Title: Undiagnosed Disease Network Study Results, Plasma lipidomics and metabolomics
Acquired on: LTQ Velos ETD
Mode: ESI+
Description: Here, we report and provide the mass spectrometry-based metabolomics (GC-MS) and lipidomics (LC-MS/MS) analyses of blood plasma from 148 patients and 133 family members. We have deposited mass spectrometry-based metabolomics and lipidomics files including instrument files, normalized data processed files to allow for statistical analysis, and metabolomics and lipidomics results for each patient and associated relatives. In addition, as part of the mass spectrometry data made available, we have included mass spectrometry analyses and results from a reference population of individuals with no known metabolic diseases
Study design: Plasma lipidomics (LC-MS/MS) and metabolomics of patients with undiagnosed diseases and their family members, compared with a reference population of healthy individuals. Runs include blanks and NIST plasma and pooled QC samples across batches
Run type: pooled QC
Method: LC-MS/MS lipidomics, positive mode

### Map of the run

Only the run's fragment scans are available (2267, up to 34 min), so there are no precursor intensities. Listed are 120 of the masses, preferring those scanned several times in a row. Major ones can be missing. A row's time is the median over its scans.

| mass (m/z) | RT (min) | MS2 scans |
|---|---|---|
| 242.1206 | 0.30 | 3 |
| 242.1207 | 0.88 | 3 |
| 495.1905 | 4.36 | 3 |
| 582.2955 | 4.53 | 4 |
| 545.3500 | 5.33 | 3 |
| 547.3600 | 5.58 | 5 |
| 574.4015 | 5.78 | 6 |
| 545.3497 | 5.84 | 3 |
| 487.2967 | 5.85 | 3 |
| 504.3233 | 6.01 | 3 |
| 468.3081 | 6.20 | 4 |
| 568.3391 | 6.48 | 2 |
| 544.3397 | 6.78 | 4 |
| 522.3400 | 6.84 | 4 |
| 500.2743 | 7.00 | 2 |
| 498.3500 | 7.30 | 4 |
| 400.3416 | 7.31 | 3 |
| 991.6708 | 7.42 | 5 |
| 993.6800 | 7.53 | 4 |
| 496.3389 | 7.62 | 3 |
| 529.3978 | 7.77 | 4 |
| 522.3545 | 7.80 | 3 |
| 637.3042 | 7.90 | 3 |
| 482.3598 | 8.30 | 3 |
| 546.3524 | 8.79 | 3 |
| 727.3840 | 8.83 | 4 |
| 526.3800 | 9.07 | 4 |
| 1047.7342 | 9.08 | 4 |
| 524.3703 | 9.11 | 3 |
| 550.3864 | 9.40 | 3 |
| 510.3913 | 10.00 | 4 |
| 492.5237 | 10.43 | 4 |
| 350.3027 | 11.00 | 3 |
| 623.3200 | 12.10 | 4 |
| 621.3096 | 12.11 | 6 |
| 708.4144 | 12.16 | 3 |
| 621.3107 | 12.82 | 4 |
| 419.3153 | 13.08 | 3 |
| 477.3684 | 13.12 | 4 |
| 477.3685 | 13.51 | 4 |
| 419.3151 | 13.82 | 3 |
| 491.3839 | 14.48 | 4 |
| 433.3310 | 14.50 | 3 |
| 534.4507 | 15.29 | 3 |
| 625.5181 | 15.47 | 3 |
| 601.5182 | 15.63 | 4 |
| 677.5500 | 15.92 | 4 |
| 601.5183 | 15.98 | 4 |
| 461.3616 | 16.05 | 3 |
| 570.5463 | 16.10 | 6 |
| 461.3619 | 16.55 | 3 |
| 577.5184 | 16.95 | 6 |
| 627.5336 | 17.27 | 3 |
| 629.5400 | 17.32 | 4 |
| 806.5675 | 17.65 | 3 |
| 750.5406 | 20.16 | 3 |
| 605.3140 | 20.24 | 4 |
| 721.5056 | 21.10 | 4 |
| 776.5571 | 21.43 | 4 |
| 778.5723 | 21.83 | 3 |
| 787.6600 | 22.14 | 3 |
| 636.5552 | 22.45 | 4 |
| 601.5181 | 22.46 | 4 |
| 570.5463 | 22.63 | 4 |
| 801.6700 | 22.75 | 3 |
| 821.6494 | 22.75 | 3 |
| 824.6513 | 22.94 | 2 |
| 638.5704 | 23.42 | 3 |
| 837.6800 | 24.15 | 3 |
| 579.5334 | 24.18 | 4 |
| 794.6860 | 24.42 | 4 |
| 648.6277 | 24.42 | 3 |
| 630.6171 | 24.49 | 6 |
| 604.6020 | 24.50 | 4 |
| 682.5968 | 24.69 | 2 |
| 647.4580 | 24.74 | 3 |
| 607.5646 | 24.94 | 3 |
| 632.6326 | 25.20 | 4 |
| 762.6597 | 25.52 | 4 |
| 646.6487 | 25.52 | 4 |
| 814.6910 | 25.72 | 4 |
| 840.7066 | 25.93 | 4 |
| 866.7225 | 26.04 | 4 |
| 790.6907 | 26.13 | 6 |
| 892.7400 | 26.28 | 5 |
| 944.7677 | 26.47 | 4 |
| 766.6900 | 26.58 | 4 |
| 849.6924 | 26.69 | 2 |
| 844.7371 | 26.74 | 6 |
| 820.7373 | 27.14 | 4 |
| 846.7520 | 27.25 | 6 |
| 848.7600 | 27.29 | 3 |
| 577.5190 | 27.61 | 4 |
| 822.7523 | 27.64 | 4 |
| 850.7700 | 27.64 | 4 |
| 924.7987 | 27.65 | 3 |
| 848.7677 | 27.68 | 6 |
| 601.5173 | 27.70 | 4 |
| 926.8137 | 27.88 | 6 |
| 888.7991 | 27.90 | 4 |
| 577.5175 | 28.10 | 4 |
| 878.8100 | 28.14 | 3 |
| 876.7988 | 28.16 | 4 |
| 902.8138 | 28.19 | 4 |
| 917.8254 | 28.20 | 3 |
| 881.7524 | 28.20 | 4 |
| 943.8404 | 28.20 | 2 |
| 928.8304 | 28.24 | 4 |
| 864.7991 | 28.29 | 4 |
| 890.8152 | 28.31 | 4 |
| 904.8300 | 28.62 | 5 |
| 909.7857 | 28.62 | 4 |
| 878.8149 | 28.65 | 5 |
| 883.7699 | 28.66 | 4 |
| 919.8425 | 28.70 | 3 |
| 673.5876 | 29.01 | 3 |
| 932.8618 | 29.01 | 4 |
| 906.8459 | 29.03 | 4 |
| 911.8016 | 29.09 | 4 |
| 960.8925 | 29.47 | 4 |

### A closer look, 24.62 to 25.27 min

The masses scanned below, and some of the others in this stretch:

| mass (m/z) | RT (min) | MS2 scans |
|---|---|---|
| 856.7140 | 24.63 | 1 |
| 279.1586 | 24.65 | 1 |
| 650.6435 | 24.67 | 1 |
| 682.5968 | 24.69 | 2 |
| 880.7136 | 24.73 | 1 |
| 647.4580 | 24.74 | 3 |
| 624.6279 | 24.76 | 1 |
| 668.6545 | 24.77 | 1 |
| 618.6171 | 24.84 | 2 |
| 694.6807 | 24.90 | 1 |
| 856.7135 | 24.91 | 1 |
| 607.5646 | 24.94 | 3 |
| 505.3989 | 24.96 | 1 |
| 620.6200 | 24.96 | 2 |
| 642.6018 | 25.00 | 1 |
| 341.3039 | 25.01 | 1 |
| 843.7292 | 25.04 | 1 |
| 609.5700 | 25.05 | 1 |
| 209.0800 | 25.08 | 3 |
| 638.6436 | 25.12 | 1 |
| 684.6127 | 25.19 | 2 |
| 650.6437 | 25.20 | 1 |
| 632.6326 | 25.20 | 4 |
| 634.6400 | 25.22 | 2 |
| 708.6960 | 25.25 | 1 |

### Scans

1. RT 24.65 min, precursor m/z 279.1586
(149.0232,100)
Likely formula C16H22O4 ([M+H]+, ion C16H23O4+). Confidence 0.77.
Structure candidates for C16H22O4 [M+H]+, most likely first:
Dibutyl phthalate, CCCCOC(=O)c1ccccc1C(=O)OCCCC: 27%
Diisobutyl phthalate, CC(C)COC(=O)c1ccccc1C(=O)OCC(C)C: 7%
Octyl hydrogen phthalate, CCCCCCCCOC(=O)c1ccccc1C(=O)O: 6%
none of these: 60%
Assigned peaks:
149.0232 C8H5O3+ (C8H18O lost)

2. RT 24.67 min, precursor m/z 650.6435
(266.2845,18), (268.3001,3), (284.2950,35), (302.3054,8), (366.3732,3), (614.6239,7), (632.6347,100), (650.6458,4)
A weak lead: Cer 42:1;O2, C42H83NO3, [M+H]+. Confidence 0.67.
Assigned peaks:
266.2845 C18H36N+
284.2950 C18H38NO+
302.3054 C18H40NO2+
614.6239 C42H80NO+ (2 H2O lost)
632.6347 C42H82NO2+ (H2O lost)
650.6458 precursor

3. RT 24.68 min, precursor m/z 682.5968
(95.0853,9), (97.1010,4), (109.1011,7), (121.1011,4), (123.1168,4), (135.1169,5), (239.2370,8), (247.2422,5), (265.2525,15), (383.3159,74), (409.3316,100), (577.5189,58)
triacylglycerol; TG 38:1; C41H76O6; [M+NH4]+.
Assigned peaks:
95.0853 C7H11+
97.1010 C7H13+
109.1011 C8H13+
121.1011 C9H13+
135.1169 C10H15+
239.2370 C16H31O+
247.2422 C18H31+
265.2525 C18H33O+
383.3159 C23H43O4+
409.3316 C25H45O4+
577.5189 C37H69O4+ (C4H11NO2 lost)

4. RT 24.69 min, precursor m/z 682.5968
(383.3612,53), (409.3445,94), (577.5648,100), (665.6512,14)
The ion is C41H80NO6+. A better scan would help confirm this.

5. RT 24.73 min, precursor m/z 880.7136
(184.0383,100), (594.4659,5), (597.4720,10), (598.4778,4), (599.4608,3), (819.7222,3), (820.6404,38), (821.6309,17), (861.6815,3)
Probably PC O-44:4, C52H98NO7P, as [M+H]+. A better scan would help confirm this. Confidence 0.77.
Assigned peaks:
184.0383 C11H6NO2+
594.4659 C35H65NO4P+

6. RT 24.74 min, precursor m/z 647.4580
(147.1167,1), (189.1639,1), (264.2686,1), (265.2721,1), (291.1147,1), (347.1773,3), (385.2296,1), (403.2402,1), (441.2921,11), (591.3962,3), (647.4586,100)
Likely formula C42H63O3P ([M+H]+, ion C42H64O3P+). Confidence 0.96.
Structure candidates for C42H63O3P [M+H]+, most likely first:
Irgafos 168, CC(C)(C)c1ccc(OP(Oc2ccc(C(C)(C)C)cc2C(C)(C)C)Oc2ccc(C(C)(C)C)cc2C(C)(C)C)c(C(C)(C)C)c1: 42%
tris(3,5-ditert-butylphenyl) phosphite, CC(C)(C)c1cc(OP(Oc2cc(C(C)(C)C)cc(C(C)(C)C)c2)Oc2cc(C(C)(C)C)cc(C(C)(C)C)c2)cc(C(C)(C)C)c1: 3%
none of these: 55%
Assigned peaks:
147.1167 C11H15+
189.1639 C14H21+
291.1147 C16H20O3P+
347.1773 C20H28O3P+
403.2402 C24H36O3P+
591.3962 C38H56O3P+ (C4H8 lost)
647.4586 precursor

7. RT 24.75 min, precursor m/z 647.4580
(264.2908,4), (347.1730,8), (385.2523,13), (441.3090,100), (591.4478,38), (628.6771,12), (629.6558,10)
Best ion formula, uncertain: C42H64O3P+. A better scan would help confirm this.

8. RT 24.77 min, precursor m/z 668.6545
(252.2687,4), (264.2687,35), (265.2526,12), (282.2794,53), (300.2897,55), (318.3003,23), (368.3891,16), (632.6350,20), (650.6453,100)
Probably Cer 42:0;O3, C42H85NO4, as [M+H]+. Confidence 0.72.
Assigned peaks:
252.2687 C17H34N+
264.2687 C18H34N+
265.2526 C18H33O+
282.2794 C18H36NO+
300.2897 C18H38NO2+
318.3003 C18H40NO3+
368.3891 C24H50NO+
632.6350 C42H82NO2+ (2 H2O lost)
650.6453 C42H84NO3+ (H2O lost)

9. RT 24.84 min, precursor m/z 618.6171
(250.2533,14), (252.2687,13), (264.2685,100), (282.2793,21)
[M+H-H2O]+ of Cer 18:1;O2/23:0, C41H81NO3 (rule-based lipid annotation).
Assigned peaks:
250.2533 C17H32N+
252.2687 C17H34N+
264.2685 C18H34N+
282.2793 C18H36NO+

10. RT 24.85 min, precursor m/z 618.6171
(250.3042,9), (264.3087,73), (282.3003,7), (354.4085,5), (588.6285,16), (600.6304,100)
The ion is C41H80NO2+. A better scan would help confirm this. Some main peaks are unassigned, so the spectrum may be mixed.

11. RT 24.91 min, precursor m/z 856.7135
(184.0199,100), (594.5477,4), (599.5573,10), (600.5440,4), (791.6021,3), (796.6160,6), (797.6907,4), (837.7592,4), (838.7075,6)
Best ion formula, uncertain: C50H99NO7P+. A better scan would help confirm this.

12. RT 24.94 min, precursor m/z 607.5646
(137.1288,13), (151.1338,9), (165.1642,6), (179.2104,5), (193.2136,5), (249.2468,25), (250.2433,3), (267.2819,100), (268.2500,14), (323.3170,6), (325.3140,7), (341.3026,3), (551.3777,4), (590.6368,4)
Best ion formula, uncertain: C39H75O4+. A better scan would help confirm this. Some main peaks are unassigned, so the spectrum may be mixed.

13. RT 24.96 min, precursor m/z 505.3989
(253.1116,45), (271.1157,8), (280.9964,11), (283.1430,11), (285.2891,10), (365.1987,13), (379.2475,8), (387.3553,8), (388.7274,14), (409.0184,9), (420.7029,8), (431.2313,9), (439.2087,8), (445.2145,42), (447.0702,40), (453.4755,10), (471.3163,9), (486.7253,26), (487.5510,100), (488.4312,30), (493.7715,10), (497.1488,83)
Best ion formula, uncertain: C30H53N2O4+. A better scan would help confirm this.

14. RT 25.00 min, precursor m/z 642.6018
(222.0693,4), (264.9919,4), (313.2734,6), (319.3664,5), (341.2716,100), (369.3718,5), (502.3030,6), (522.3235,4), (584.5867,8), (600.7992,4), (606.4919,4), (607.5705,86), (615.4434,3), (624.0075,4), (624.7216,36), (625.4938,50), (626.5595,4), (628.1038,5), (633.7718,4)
The ion is C39H80NO5+.

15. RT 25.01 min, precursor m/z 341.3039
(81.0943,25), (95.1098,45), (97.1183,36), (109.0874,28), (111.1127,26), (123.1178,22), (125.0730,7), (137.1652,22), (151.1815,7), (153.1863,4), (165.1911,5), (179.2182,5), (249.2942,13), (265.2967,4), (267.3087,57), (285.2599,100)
The ion is C21H41O3+. A better scan would help confirm this. Some main peaks are unassigned, so the spectrum may be mixed.

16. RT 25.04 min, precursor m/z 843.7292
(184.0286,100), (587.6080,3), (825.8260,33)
Lipid SM 44:1;O2 (C49H99N2O6P, [M+H]+); chains and positions are not fixed. A better scan would help confirm this. Confidence 0.91.
Assigned peaks:
184.0286 C8H9O3P+•

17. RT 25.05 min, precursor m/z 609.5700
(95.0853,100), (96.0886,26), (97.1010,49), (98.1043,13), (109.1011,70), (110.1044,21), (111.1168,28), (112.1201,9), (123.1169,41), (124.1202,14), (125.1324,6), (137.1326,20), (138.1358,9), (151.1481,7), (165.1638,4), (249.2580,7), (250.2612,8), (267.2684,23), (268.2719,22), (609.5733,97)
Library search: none. Formula candidates: C41H73N2O+, score 0.28. By mass alone: 151.1481 C11H19+, 137.1326 C10H17+, 125.1324 C9H17+, 123.1169 C9H15+, 111.1168 C8H15+, 109.1011 C8H13+, 97.1010 C7H13+, 95.0853 C7H11+.

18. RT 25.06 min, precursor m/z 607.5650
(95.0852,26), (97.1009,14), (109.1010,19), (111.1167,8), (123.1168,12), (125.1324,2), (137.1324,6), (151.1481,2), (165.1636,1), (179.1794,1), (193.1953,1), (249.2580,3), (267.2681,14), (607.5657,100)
The ion is C39H75O4+. Confidence 1.00.
Assigned peaks:
95.0852 C7H11+
97.1009 C7H13+
109.1010 C8H13+
111.1167 C8H15+
123.1168 C9H15+
125.1324 C9H17+
137.1324 C10H17+
151.1481 C11H19+
165.1636 C12H21+
179.1794 C13H23+
249.2580 C18H33+
267.2681 C18H35O+
607.5657 precursor

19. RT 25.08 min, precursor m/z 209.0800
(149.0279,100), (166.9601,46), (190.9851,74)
Best ion formula, uncertain: C11H13O4+. A better scan would help confirm this. Some main peaks are unassigned, so the spectrum may be mixed.

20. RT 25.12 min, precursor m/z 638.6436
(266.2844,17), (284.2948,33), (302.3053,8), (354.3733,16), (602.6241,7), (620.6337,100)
Probably Cer 41:0;O2, C41H83NO3, as [M+H]+. Confidence 0.82.
Assigned peaks:
266.2844 C18H36N+
284.2948 C18H38NO+
302.3053 C18H40NO2+
354.3733 C23H48NO+
602.6241 C41H80NO+ (2 H2O lost)
620.6337 C41H82NO2+ (H2O lost)

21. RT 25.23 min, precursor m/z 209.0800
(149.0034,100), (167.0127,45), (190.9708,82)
Best ion formula, uncertain: C11H13O4+. A better scan would help confirm this. Some main peaks are unassigned, so the spectrum may be mixed.

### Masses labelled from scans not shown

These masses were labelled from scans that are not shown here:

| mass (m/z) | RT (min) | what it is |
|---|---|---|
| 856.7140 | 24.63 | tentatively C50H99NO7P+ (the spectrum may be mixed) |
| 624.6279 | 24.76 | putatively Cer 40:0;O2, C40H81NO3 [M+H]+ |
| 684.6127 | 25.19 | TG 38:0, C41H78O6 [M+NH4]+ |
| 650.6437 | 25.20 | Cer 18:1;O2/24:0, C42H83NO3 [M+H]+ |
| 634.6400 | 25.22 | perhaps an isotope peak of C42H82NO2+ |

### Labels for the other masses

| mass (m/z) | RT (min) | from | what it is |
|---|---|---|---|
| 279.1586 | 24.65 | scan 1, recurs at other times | probably C16H22O4 [M+H]+ (perhaps background, or a peak's tail) |
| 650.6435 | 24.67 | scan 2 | tentatively Cer 42:1;O2, C42H83NO3 [M+H]+ |
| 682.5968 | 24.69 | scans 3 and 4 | TG 38:1, C41H76O6 [M+NH4]+ |
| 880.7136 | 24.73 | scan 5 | likely PC O-44:4, C52H98NO7P [M+H]+ |
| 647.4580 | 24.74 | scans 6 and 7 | probably C42H63O3P [M+H]+ |
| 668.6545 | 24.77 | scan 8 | likely Cer 42:0;O3, C42H85NO4 [M+H]+ |
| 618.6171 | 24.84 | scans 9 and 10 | Cer 18:1;O2/23:0, C41H81NO3 [M+H-H2O]+ |
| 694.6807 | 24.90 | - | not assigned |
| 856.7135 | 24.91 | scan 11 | tentatively C50H99NO7P+ |
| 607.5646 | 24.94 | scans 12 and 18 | tentatively C39H75O4+ (the spectrum may be mixed) |
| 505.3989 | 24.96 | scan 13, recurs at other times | tentatively C30H53N2O4+ (perhaps background, or a peak's tail) |
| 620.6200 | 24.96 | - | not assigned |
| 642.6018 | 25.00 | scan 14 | probably C39H80NO5+ |
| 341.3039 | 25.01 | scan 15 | probably C21H41O3+ (the spectrum may be mixed) |
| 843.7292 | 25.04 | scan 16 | likely SM 44:1;O2, C49H99N2O6P [M+H]+ |
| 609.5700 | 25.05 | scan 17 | not assigned |
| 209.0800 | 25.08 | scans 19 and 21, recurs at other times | tentatively C11H13O4+ (the spectrum may be mixed) (perhaps background, or a peak's tail) |
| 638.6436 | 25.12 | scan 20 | likely Cer 41:0;O2, C41H83NO3 [M+H]+ |
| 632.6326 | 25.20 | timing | probably [M+H-H2O]+ of the molecule that gives 650.6437 (Cer 18:1;O2/24:0) |
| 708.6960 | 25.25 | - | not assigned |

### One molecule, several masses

- At 25.20 min, 2 masses probably come from one molecule, Cer 18:1;O2/24:0 (C42H83NO3): 650.6437 [M+H]+ and 632.6326 [M+H-H2O]+.